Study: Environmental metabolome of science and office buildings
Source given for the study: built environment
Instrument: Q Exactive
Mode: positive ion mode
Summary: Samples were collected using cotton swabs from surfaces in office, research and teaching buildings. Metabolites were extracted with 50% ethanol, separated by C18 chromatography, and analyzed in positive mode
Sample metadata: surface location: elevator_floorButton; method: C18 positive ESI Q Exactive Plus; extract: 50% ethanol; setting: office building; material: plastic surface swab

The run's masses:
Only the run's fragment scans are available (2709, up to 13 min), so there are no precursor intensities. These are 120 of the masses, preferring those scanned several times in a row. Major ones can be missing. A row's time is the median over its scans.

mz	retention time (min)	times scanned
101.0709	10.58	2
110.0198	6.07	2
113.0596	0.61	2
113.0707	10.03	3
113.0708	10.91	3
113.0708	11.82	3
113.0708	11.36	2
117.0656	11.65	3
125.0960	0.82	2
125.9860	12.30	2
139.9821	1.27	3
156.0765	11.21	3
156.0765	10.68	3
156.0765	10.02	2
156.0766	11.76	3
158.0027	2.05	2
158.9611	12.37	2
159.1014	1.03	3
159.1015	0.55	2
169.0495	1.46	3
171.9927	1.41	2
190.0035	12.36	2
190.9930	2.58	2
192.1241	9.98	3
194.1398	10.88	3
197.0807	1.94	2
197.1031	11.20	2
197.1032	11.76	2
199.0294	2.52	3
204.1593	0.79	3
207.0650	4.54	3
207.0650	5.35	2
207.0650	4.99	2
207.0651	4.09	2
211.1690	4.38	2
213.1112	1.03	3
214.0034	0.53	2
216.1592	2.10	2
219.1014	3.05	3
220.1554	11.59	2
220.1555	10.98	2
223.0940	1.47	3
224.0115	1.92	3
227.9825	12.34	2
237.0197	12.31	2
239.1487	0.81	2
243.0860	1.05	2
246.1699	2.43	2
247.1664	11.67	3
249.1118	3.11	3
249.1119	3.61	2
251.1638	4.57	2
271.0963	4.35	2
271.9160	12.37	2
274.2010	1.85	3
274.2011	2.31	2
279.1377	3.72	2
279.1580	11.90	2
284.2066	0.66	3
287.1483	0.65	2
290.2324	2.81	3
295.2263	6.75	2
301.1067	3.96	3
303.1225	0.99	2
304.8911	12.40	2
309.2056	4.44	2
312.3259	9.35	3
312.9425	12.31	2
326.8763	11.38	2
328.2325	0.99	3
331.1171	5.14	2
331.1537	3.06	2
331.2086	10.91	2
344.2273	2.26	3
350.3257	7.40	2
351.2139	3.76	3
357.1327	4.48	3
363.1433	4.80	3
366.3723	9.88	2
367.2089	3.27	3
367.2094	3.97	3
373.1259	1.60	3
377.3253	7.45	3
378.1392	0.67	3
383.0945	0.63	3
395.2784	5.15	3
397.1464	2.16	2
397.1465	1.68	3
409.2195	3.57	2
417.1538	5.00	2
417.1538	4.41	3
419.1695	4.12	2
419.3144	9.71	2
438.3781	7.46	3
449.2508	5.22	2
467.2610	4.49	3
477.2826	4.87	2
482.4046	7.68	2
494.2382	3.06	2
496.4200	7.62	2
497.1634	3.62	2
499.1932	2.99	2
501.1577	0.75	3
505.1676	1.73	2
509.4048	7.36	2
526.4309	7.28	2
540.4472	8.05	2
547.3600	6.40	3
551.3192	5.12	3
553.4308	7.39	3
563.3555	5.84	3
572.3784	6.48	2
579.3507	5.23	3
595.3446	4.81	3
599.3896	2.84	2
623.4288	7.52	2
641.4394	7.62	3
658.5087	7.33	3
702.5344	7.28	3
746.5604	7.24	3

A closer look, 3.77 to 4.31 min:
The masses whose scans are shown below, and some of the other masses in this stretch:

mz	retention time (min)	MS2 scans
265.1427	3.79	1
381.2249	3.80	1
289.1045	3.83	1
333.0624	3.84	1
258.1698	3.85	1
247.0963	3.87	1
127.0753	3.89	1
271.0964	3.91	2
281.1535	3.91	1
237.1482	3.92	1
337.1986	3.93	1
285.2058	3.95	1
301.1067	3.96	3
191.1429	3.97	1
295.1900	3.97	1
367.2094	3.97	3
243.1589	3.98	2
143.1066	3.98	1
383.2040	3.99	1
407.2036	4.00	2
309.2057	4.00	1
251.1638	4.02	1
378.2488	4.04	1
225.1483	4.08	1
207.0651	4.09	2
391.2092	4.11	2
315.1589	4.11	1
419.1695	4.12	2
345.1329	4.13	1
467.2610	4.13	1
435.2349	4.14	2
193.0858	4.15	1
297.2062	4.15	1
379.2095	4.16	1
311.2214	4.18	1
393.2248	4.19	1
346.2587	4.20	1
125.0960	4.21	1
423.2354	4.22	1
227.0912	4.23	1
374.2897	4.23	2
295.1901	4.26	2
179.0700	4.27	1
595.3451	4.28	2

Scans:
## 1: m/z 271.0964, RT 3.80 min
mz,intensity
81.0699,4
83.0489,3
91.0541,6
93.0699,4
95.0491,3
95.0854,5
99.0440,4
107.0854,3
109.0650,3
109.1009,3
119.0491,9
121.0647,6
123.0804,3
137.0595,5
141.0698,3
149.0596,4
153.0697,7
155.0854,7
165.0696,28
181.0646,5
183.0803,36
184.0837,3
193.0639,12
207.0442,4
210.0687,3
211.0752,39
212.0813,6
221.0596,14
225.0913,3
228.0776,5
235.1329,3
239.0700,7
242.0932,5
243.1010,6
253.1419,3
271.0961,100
The ion is C16H15O4+. (p = 1.00). Class: Stilbenes.
Peak formulas, by exact mass: 81.0699 C6H9+; 83.0489 C5H7O+; 91.0541 C7H7+; 93.0699 C7H9+; 95.0491 C6H7O+; 99.0440 C5H7O2+; 107.0854 C8H11+; 109.0650 C7H9O+; 119.0491 C8H7O+; 121.0647 C8H9O+; 123.0804 C8H11O+; 137.0595 C8H9O2+; 141.0698 C11H9+; 149.0596 C9H9O2+; 153.0697 C12H9+; 155.0854 C12H11+; 165.0696 C13H9+; 181.0646 C13H9O+ loss of C3H6O3; 183.0803 C13H11O+ loss of C3H4O3; 193.0639 C14H9O+ loss of C2H6O3; 211.0752 C14H11O2+ loss of C2H4O2; 221.0596 C15H9O2+; 225.0913 C15H13O2+ loss of CH2O2; 228.0776 C14H12O3+•; 239.0700 C15H11O3+ loss of CH4O; 242.0932 C15H14O3+•; 243.1010 C15H15O3+ loss of CO; 271.0961 precursor

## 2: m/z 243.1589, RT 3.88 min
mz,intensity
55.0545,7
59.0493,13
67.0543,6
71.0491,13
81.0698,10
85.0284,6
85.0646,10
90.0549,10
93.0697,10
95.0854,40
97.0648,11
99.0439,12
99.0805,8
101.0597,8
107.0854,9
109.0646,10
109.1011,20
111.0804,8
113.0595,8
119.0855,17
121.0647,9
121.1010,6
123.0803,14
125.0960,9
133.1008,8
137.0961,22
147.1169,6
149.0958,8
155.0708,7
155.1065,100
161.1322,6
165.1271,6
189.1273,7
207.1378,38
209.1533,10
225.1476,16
Likely formula C13H22O4 ([M+H]+, ion C13H23O4+). (p = 0.86).
Peak formulas, by exact mass: 55.0545 C4H7+; 59.0493 C3H7O+; 67.0543 C5H7+; 71.0491 C4H7O+; 81.0698 C6H9+; 85.0284 C4H5O2+; 85.0646 C5H9O+; 93.0697 C7H9+; 95.0854 C7H11+; 97.0648 C6H9O+; 99.0439 C5H7O2+; 99.0805 C6H11O+; 101.0597 C5H9O2+; 107.0854 C8H11+; 109.0646 C7H9O+; 109.1011 C8H13+; 111.0804 C7H11O+; 113.0595 C6H9O2+; 119.0855 C9H11+; 121.0647 C8H9O+; 121.1010 C9H13+; 123.0803 C8H11O+; 125.0960 C8H13O+; 133.1008 C10H13+; 137.0961 C9H13O+; 147.1169 C11H15+; 149.0958 C10H13O+; 155.0708 C8H11O3+ loss of C5H12O; 155.1065 C9H15O2+ loss of C4H8O2; 161.1322 C12H17+; 165.1271 C11H17O+ loss of C2H6O3; 189.1273 C13H17O+ loss of 3 H2O; 207.1378 C13H19O2+ loss of 2 H2O; 225.1476 C13H21O3+ loss of H2O

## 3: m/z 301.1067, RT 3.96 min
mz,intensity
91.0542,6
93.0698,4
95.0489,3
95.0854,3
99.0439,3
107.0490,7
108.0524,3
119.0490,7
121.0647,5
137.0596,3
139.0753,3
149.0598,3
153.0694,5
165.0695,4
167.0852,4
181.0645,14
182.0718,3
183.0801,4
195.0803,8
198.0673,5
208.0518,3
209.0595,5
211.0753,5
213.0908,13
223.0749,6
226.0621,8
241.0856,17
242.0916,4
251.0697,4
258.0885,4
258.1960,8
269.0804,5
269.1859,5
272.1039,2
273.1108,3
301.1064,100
Formula only (level 4): C17H16O5, [M+H]+.
Peak formulas, by exact mass: 91.0542 C7H7+; 93.0698 C7H9+; 95.0489 C6H7O+; 95.0854 C7H11+; 99.0439 C5H7O2+; 107.0490 C7H7O+; 119.0490 C8H7O+; 121.0647 C8H9O+; 137.0596 C8H9O2+; 139.0753 C8H11O2+; 149.0598 C9H9O2+; 153.0694 C12H9+; 165.0695 C13H9+; 167.0852 C13H11+; 181.0645 C13H9O+; 182.0718 C13H10O+•; 183.0801 C13H11O+; 195.0803 C14H11O+; 198.0673 C13H10O2+•; 208.0518 C14H8O2+•; 209.0595 C14H9O2+ loss of C3H8O3; 211.0753 C14H11O2+ loss of C3H6O3; 213.0908 C14H13O2+ loss of C3H4O3; 223.0749 C15H11O2+ loss of C2H6O3; 226.0621 C14H10O3+•; 241.0856 C15H13O3+ loss of C2H4O2; 251.0697 C16H11O3+; 258.0885 C15H14O4+•; 269.0804 C16H13O4+ loss of CH4O; 272.1039 C16H16O4+•; 301.1064 precursor

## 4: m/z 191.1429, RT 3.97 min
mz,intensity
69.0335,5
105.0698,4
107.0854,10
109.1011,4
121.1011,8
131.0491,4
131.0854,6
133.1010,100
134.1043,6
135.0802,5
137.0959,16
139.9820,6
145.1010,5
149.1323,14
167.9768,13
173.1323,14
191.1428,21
The ion is C13H19O+. (p = 1.00).
Structure candidates, most likely first: CC1=CC(=O)CC(C)(C)C1C=CC(C)O as [M+H-H2O]+, p=0.04; 4-(2,6,6-Trimethylcyclohexa-1,3-dienyl)but-3-en-2-one, CC(=O)C=CC1=C(C)C=CCC1(C)C as [M+H]+, p=0.04; CC(=O)C=CC1C(C)=CCC(O)C1(C)C as [M+H-H2O]+, p=0.04; Megastigmatrienone, C=CC=CC1C(C)=CC(=O)CC1(C)C as [M+H]+, p=0.03; not listed, p=0.85
Peak formulas, by exact mass: 69.0335 C4H5O+; 105.0698 C8H9+ loss of C5H10O; 107.0854 C8H11+ loss of C5H8O; 109.1011 C8H13+ loss of C5H6O; 121.1011 C9H13+ loss of C4H6O; 131.0854 C10H11+ loss of C3H8O; 133.1010 C10H13+ loss of C3H6O; 135.0802 C9H11O+ loss of C4H8; 137.0959 C9H13O+ loss of C4H6; 145.1010 C11H13+ loss of C2H6O; 149.1323 C11H17+ loss of C2H2O; 173.1323 C13H17+ loss of H2O; 191.1428 precursor

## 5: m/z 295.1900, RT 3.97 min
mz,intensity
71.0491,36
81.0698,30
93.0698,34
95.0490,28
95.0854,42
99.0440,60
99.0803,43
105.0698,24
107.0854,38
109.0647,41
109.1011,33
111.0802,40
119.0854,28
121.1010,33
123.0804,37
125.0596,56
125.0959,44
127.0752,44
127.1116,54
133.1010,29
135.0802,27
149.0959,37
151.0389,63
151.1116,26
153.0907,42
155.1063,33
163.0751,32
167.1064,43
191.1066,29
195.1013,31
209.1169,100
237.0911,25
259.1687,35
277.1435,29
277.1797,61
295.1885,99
Likely formula C17H26O4 ([M+H]+, ion C17H27O4+). (p = 0.81).
Peak formulas, by exact mass: 71.0491 C4H7O+; 81.0698 C6H9+; 93.0698 C7H9+; 95.0490 C6H7O+; 95.0854 C7H11+; 99.0440 C5H7O2+; 99.0803 C6H11O+; 105.0698 C8H9+; 107.0854 C8H11+; 109.0647 C7H9O+; 109.1011 C8H13+; 111.0802 C7H11O+; 119.0854 C9H11+; 121.1010 C9H13+; 123.0804 C8H11O+; 125.0596 C7H9O2+; 125.0959 C8H13O+; 127.0752 C7H11O2+; 127.1116 C8H15O+; 133.1010 C10H13+; 135.0802 C9H11O+; 149.0959 C10H13O+; 151.0389 C8H7O3+; 151.1116 C10H15O+; 153.0907 C9H13O2+; 155.1063 C9H15O2+; 163.0751 C10H11O2+; 167.1064 C10H15O2+; 191.1066 C12H15O2+; 195.1013 C11H15O3+; 209.1169 C12H17O3+ loss of C5H10O; 259.1687 C17H23O2+ loss of 2 H2O; 277.1797 C17H25O3+ loss of H2O; 295.1885 precursor

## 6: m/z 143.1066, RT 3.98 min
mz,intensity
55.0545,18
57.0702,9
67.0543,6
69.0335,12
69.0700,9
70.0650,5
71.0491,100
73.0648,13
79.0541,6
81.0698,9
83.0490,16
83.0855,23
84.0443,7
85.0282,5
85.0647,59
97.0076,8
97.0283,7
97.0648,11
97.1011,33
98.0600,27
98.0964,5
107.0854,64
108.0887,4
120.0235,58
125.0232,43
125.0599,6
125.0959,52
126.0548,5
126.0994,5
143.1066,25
The ion is C8H15O2+. (p = 1.00).
Peak formulas, by exact mass: 55.0545 C4H7+ loss of C4H8O2; 57.0702 C4H9+ loss of C4H6O2; 67.0543 C5H7+ loss of C3H8O2; 69.0335 C4H5O+ loss of C4H10O; 69.0700 C5H9+ loss of C3H6O2; 71.0491 C4H7O+ loss of C4H8O; 73.0648 C4H9O+ loss of C4H6O; 79.0541 C6H7+; 81.0698 C6H9+ loss of C2H6O2; 83.0490 C5H7O+ loss of C3H8O; 83.0855 C6H11+ loss of C2H4O2; 85.0282 C4H5O2+ loss of C4H10; 85.0647 C5H9O+ loss of C3H6O; 97.0648 C6H9O+ loss of C2H6O; 97.1011 C7H13+ loss of CH2O2; 107.0854 C8H11+ loss of 2 H2O; 125.0959 C8H13O+ loss of H2O; 143.1066 precursor

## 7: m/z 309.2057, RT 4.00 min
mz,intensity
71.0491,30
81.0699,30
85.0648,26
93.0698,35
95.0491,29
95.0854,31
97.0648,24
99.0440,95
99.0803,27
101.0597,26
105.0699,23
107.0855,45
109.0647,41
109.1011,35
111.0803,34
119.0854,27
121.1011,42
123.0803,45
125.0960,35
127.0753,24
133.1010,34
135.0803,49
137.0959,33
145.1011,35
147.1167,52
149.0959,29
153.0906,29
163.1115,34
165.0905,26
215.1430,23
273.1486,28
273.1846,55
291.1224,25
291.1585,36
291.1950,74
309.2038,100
The ion is C18H29O4+. (p = 0.97).
Peak formulas, by exact mass: 71.0491 C4H7O+; 81.0699 C6H9+; 85.0648 C5H9O+; 93.0698 C7H9+; 95.0491 C6H7O+; 95.0854 C7H11+; 97.0648 C6H9O+; 99.0440 C5H7O2+; 99.0803 C6H11O+; 101.0597 C5H9O2+; 105.0699 C8H9+; 107.0855 C8H11+; 109.0647 C7H9O+; 109.1011 C8H13+; 111.0803 C7H11O+; 119.0854 C9H11+; 121.1011 C9H13+; 123.0803 C8H11O+; 125.0960 C8H13O+; 127.0753 C7H11O2+; 133.1010 C10H13+; 135.0803 C9H11O+; 137.0959 C9H13O+; 145.1011 C11H13+; 147.1167 C11H15+; 149.0959 C10H13O+; 153.0906 C9H13O2+; 163.1115 C11H15O+; 165.0905 C10H13O2+; 215.1430 C15H19O+; 273.1846 C18H25O2+ loss of 2 H2O; 291.1950 C18H27O3+ loss of H2O; 309.2038 precursor

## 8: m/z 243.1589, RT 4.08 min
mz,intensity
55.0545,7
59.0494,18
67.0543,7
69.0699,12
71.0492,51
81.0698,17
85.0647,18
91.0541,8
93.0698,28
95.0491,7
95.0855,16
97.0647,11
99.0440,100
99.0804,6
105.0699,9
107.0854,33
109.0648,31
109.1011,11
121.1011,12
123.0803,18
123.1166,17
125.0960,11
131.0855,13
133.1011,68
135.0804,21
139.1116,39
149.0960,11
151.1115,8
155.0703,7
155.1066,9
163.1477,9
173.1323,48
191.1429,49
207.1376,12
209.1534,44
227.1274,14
Likely formula C13H22O4 ([M+H]+, ion C13H23O4+). (p = 0.80).
Peak formulas, by exact mass: 55.0545 C4H7+; 59.0494 C3H7O+; 67.0543 C5H7+; 69.0699 C5H9+; 71.0492 C4H7O+; 81.0698 C6H9+; 85.0647 C5H9O+; 91.0541 C7H7+; 93.0698 C7H9+; 95.0491 C6H7O+; 95.0855 C7H11+; 97.0647 C6H9O+; 99.0440 C5H7O2+; 99.0804 C6H11O+; 105.0699 C8H9+; 107.0854 C8H11+; 109.0648 C7H9O+; 109.1011 C8H13+; 121.1011 C9H13+; 123.0803 C8H11O+; 123.1166 C9H15+; 125.0960 C8H13O+; 131.0855 C10H11+; 133.1011 C10H13+; 139.1116 C9H15O+; 149.0960 C10H13O+; 151.1115 C10H15O+ loss of C3H8O3; 155.0703 C8H11O3+ loss of C5H12O; 155.1066 C9H15O2+ loss of C4H8O2; 163.1477 C12H19+ loss of CH4O4; 207.1376 C13H19O2+ loss of 2 H2O; 227.1274 C12H19O4+ loss of CH4

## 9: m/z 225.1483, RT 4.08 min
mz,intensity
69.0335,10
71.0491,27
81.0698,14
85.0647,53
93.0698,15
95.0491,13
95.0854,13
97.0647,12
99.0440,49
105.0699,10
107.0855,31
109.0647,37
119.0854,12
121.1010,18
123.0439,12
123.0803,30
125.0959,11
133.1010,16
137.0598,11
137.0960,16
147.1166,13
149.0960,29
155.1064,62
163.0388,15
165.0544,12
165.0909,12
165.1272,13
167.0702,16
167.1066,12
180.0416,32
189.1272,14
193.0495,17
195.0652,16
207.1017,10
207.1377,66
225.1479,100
The ion is C13H21O3+. (p = 1.00).
Peak formulas, by exact mass: 69.0335 C4H5O+; 71.0491 C4H7O+; 81.0698 C6H9+; 85.0647 C5H9O+; 93.0698 C7H9+; 95.0491 C6H7O+; 95.0854 C7H11+; 97.0647 C6H9O+; 99.0440 C5H7O2+; 105.0699 C8H9+; 107.0855 C8H11+; 109.0647 C7H9O+; 119.0854 C9H11+; 121.1010 C9H13+; 123.0439 C7H7O2+; 123.0803 C8H11O+; 125.0959 C8H13O+; 133.1010 C10H13+ loss of C3H8O3; 137.0598 C8H9O2+ loss of C5H12O; 137.0960 C9H13O+ loss of C4H8O2; 147.1166 C11H15+ loss of C2H6O3; 149.0960 C10H13O+ loss of C3H8O2; 155.1064 C9H15O2+ loss of C4H6O; 165.0909 C10H13O2+ loss of C3H8O; 165.1272 C11H17O+ loss of C2H4O2; 167.0702 C9H11O3+ loss of C4H10; 167.1066 C10H15O2+ loss of C3H6O; 189.1272 C13H17O+ loss of 2 H2O; 207.1377 C13H19O2+ loss of H2O; 225.1479 precursor

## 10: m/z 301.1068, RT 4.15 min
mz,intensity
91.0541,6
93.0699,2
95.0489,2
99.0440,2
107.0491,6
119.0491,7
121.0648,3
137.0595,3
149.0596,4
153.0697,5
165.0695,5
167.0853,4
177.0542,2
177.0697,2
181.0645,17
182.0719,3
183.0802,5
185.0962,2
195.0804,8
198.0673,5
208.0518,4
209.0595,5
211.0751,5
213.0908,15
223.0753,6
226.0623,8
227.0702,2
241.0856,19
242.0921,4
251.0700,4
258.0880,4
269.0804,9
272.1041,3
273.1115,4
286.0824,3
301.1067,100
The ion is C17H17O5+. (p = 1.00).
Peak formulas, by exact mass: 91.0541 C7H7+; 93.0699 C7H9+; 95.0489 C6H7O+; 99.0440 C5H7O2+; 107.0491 C7H7O+; 119.0491 C8H7O+; 121.0648 C8H9O+; 137.0595 C8H9O2+; 149.0596 C9H9O2+; 153.0697 C12H9+; 165.0695 C13H9+; 167.0853 C13H11+; 177.0542 C10H9O3+; 177.0697 C14H9+; 181.0645 C13H9O+; 182.0719 C13H10O+•; 183.0802 C13H11O+; 185.0962 C13H13O+; 195.0804 C14H11O+; 198.0673 C13H10O2+•; 208.0518 C14H8O2+•; 209.0595 C14H9O2+ loss of C3H8O3; 211.0751 C14H11O2+ loss of C3H6O3; 213.0908 C14H13O2+ loss of C3H4O3; 223.0753 C15H11O2+ loss of C2H6O3; 226.0623 C14H10O3+•; 227.0702 C14H11O3+ loss of C3H6O2; 241.0856 C15H13O3+ loss of C2H4O2; 251.0700 C16H11O3+; 258.0880 C15H14O4+•; 269.0804 C16H13O4+ loss of CH4O; 272.1041 C16H16O4+•; 273.1115 C16H17O4+ loss of CO; 286.0824 C16H14O5+•; 301.1067 precursor

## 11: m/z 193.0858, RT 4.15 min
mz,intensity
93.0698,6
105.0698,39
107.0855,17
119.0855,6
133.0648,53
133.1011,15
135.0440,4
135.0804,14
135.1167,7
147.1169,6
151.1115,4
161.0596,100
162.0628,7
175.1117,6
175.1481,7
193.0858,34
The ion is C11H13O3+. (p = 1.00).
Peak formulas, by exact mass: 93.0698 C7H9+; 105.0698 C8H9+ loss of C3H4O3; 107.0855 C8H11+ loss of C3H2O3; 119.0855 C9H11+ loss of C2H2O3; 133.0648 C9H9O+ loss of C2H4O2; 135.0440 C8H7O2+ loss of C3H6O; 135.0804 C9H11O+ loss of C2H2O2; 161.0596 C10H9O2+ loss of CH4O; 193.0858 precursor

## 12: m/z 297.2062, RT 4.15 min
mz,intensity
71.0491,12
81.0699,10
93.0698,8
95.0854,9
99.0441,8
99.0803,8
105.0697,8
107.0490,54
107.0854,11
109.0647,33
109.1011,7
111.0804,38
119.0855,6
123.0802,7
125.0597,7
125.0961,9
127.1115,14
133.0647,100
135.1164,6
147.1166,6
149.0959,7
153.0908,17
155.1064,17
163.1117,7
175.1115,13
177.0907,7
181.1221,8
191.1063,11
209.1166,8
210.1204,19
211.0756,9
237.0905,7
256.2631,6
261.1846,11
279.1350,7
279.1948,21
Ion formula probably C17H29O4+. (p = 0.76).
Peak formulas, by exact mass: 71.0491 C4H7O+; 81.0699 C6H9+; 93.0698 C7H9+; 95.0854 C7H11+; 99.0441 C5H7O2+; 99.0803 C6H11O+; 105.0697 C8H9+; 107.0490 C7H7O+; 107.0854 C8H11+; 109.0647 C7H9O+; 109.1011 C8H13+; 111.0804 C7H11O+; 119.0855 C9H11+; 123.0802 C8H11O+; 125.0597 C7H9O2+; 125.0961 C8H13O+; 127.1115 C8H15O+; 133.0647 C9H9O+; 135.1164 C10H15+; 147.1166 C11H15+; 149.0959 C10H13O+; 153.0908 C9H13O2+; 155.1064 C9H15O2+; 163.1117 C11H15O+; 181.1221 C11H17O2+; 209.1166 C12H17O3+ loss of C5H12O; 261.1846 C17H25O2+ loss of 2 H2O; 279.1948 C17H27O3+ loss of H2O

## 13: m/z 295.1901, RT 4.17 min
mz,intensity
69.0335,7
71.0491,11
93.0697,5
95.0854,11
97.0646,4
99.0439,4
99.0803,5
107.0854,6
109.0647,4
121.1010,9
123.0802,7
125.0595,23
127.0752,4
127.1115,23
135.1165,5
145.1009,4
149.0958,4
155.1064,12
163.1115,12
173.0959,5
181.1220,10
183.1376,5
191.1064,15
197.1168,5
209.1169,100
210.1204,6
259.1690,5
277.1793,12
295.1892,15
The ion is C17H27O4+. (p = 1.00).
Peak formulas, by exact mass: 69.0335 C4H5O+; 71.0491 C4H7O+; 93.0697 C7H9+; 95.0854 C7H11+; 97.0646 C6H9O+; 99.0439 C5H7O2+; 99.0803 C6H11O+; 107.0854 C8H11+; 109.0647 C7H9O+; 121.1010 C9H13+; 123.0802 C8H11O+; 125.0595 C7H9O2+; 127.0752 C7H11O2+; 127.1115 C8H15O+; 135.1165 C10H15+; 145.1009 C11H13+; 149.0958 C10H13O+; 155.1064 C9H15O2+; 163.1115 C11H15O+; 181.1220 C11H17O2+; 183.1376 C11H19O2+; 191.1064 C12H15O2+; 197.1168 C11H17O3+ loss of C6H10O; 209.1169 C12H17O3+ loss of C5H10O; 259.1690 C17H23O2+ loss of 2 H2O; 277.1793 C17H25O3+ loss of H2O; 295.1892 precursor

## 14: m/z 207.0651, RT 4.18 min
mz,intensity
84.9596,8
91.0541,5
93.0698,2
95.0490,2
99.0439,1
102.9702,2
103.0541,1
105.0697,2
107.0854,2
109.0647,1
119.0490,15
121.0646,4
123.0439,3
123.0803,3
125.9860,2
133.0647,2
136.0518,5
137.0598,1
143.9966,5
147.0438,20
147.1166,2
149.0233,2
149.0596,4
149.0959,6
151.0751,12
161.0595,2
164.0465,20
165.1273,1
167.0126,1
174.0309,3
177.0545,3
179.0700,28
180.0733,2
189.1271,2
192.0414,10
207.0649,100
The ion is C11H11O4+. (p = 1.00).
Peak formulas, by exact mass: 91.0541 C7H7+; 93.0698 C7H9+; 95.0490 C6H7O+; 99.0439 C5H7O2+; 103.0541 C8H7+; 105.0697 C8H9+; 107.0854 C8H11+ loss of C3O4; 109.0647 C7H9O+ loss of C4H2O3; 119.0490 C8H7O+ loss of C3H4O3; 121.0646 C8H9O+ loss of C3H2O3; 123.0439 C7H7O2+ loss of C4H4O2; 123.0803 C8H11O+ loss of C3O3; 133.0647 C9H9O+ loss of C2H2O3; 136.0518 C8H8O2+•; 137.0598 C8H9O2+ loss of C3H2O2; 147.0438 C9H7O2+ loss of C2H4O2; 149.0233 C8H5O3+ loss of C3H6O; 149.0596 C9H9O2+ loss of C2H2O2; 151.0751 C9H11O2+ loss of C2O2; 161.0595 C10H9O2+ loss of CH2O2; 164.0465 C9H8O3+•; 177.0545 C10H9O3+ loss of CH2O; 179.0700 C10H11O3+ loss of CO; 192.0414 C10H8O4+•; 207.0649 precursor

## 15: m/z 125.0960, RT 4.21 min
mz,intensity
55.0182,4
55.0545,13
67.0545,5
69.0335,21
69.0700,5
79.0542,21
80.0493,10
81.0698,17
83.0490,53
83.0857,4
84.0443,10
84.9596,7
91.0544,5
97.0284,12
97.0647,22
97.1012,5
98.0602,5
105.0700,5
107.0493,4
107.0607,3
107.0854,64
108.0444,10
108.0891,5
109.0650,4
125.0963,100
The ion is C8H13O+. (p = 1.00).
Peak formulas, by exact mass: 55.0182 C3H3O+ loss of C5H10; 55.0545 C4H7+ loss of C4H6O; 67.0545 C5H7+ loss of C3H6O; 69.0335 C4H5O+ loss of C4H8; 69.0700 C5H9+ loss of C3H4O; 79.0542 C6H7+ loss of C2H6O; 81.0698 C6H9+ loss of C2H4O; 83.0490 C5H7O+ loss of C3H6; 83.0857 C6H11+ loss of C2H2O; 91.0544 C7H7+; 97.0647 C6H9O+ loss of C2H4; 97.1012 C7H13+ loss of CO; 107.0854 C8H11+ loss of H2O; 109.0650 C7H9O+ loss of CH4; 125.0963 precursor

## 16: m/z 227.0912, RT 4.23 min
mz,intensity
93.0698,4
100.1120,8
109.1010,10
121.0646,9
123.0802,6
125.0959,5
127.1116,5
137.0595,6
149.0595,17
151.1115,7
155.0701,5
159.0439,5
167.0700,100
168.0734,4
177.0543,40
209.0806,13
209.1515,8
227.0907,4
Likely formula C11H14O5 ([M+H]+, ion C11H15O5+). (p = 0.97).
Peak formulas, by exact mass: 93.0698 C7H9+; 109.1010 C8H13+; 121.0646 C8H9O+; 123.0802 C8H11O+; 125.0959 C8H13O+; 127.1116 C8H15O+ loss of C3O4; 137.0595 C8H9O2+ loss of C3H6O3; 149.0595 C9H9O2+ loss of C2H6O3; 155.0701 C8H11O3+ loss of C3H4O2; 159.0439 C10H7O2+; 167.0700 C9H11O3+ loss of C2H4O2; 177.0543 C10H9O3+; 209.0806 C11H13O4+ loss of H2O; 227.0907 precursor

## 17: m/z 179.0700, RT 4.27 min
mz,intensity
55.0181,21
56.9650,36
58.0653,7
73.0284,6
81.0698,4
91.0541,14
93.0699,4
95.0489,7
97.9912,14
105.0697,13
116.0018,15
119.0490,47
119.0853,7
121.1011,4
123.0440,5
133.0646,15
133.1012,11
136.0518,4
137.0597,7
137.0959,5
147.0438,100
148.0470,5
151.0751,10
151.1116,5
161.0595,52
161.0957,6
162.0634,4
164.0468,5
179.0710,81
The ion is C10H11O3+. (p = 1.00).
Peak formulas, by exact mass: 55.0181 C3H3O+; 73.0284 C3H5O2+; 81.0698 C6H9+ loss of C4H2O3; 91.0541 C7H7+ loss of C3H4O3; 93.0699 C7H9+ loss of C3H2O3; 95.0489 C6H7O+ loss of C4H4O2; 105.0697 C8H9+ loss of C2H2O3; 119.0490 C8H7O+ loss of C2H4O2; 123.0440 C7H7O2+ loss of C3H4O; 133.0646 C9H9O+ loss of CH2O2; 137.0597 C8H9O2+ loss of C2H2O; 147.0438 C9H7O2+ loss of CH4O; 151.0751 C9H11O2+ loss of CO; 161.0595 C10H9O2+ loss of H2O; 179.0710 precursor

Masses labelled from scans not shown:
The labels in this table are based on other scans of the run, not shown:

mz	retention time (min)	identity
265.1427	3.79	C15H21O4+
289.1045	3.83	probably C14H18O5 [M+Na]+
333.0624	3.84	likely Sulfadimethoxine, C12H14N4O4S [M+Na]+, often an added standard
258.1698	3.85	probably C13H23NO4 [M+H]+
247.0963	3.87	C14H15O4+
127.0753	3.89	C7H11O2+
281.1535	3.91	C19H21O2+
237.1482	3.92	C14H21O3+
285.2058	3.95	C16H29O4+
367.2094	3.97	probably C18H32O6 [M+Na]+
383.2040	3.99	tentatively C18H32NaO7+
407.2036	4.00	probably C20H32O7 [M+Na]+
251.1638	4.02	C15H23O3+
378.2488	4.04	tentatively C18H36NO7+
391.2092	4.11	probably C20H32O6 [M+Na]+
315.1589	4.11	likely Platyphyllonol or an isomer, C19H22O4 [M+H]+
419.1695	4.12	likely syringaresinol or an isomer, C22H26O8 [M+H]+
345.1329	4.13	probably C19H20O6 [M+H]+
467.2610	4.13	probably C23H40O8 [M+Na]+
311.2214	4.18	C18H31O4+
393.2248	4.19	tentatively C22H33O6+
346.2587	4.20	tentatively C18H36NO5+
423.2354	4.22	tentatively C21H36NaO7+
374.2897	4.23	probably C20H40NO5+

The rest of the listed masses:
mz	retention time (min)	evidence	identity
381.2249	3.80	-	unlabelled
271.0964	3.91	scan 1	C16H15O4+
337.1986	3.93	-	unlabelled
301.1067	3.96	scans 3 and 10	probably C17H16O5 [M+H]+
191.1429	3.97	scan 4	C13H19O+
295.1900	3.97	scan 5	probably C17H26O4 [M+H]+
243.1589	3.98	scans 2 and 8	probably C13H22O4 [M+H]+
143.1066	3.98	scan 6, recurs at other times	C8H15O2+ (perhaps background, or a peak's tail)
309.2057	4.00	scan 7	C18H29O4+
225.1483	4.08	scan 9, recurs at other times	C13H21O3+ (perhaps background, or a peak's tail)
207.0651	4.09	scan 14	C11H11O4+
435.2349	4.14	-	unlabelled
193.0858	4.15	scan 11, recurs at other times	C11H13O3+ (perhaps background, or a peak's tail)
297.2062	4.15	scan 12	tentatively C17H29O4+
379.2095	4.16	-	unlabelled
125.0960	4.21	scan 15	C8H13O+
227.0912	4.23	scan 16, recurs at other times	probably C11H14O5 [M+H]+ (perhaps background, or a peak's tail)
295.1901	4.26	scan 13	C17H27O4+
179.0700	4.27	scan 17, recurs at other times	C10H11O3+ (perhaps background, or a peak's tail)
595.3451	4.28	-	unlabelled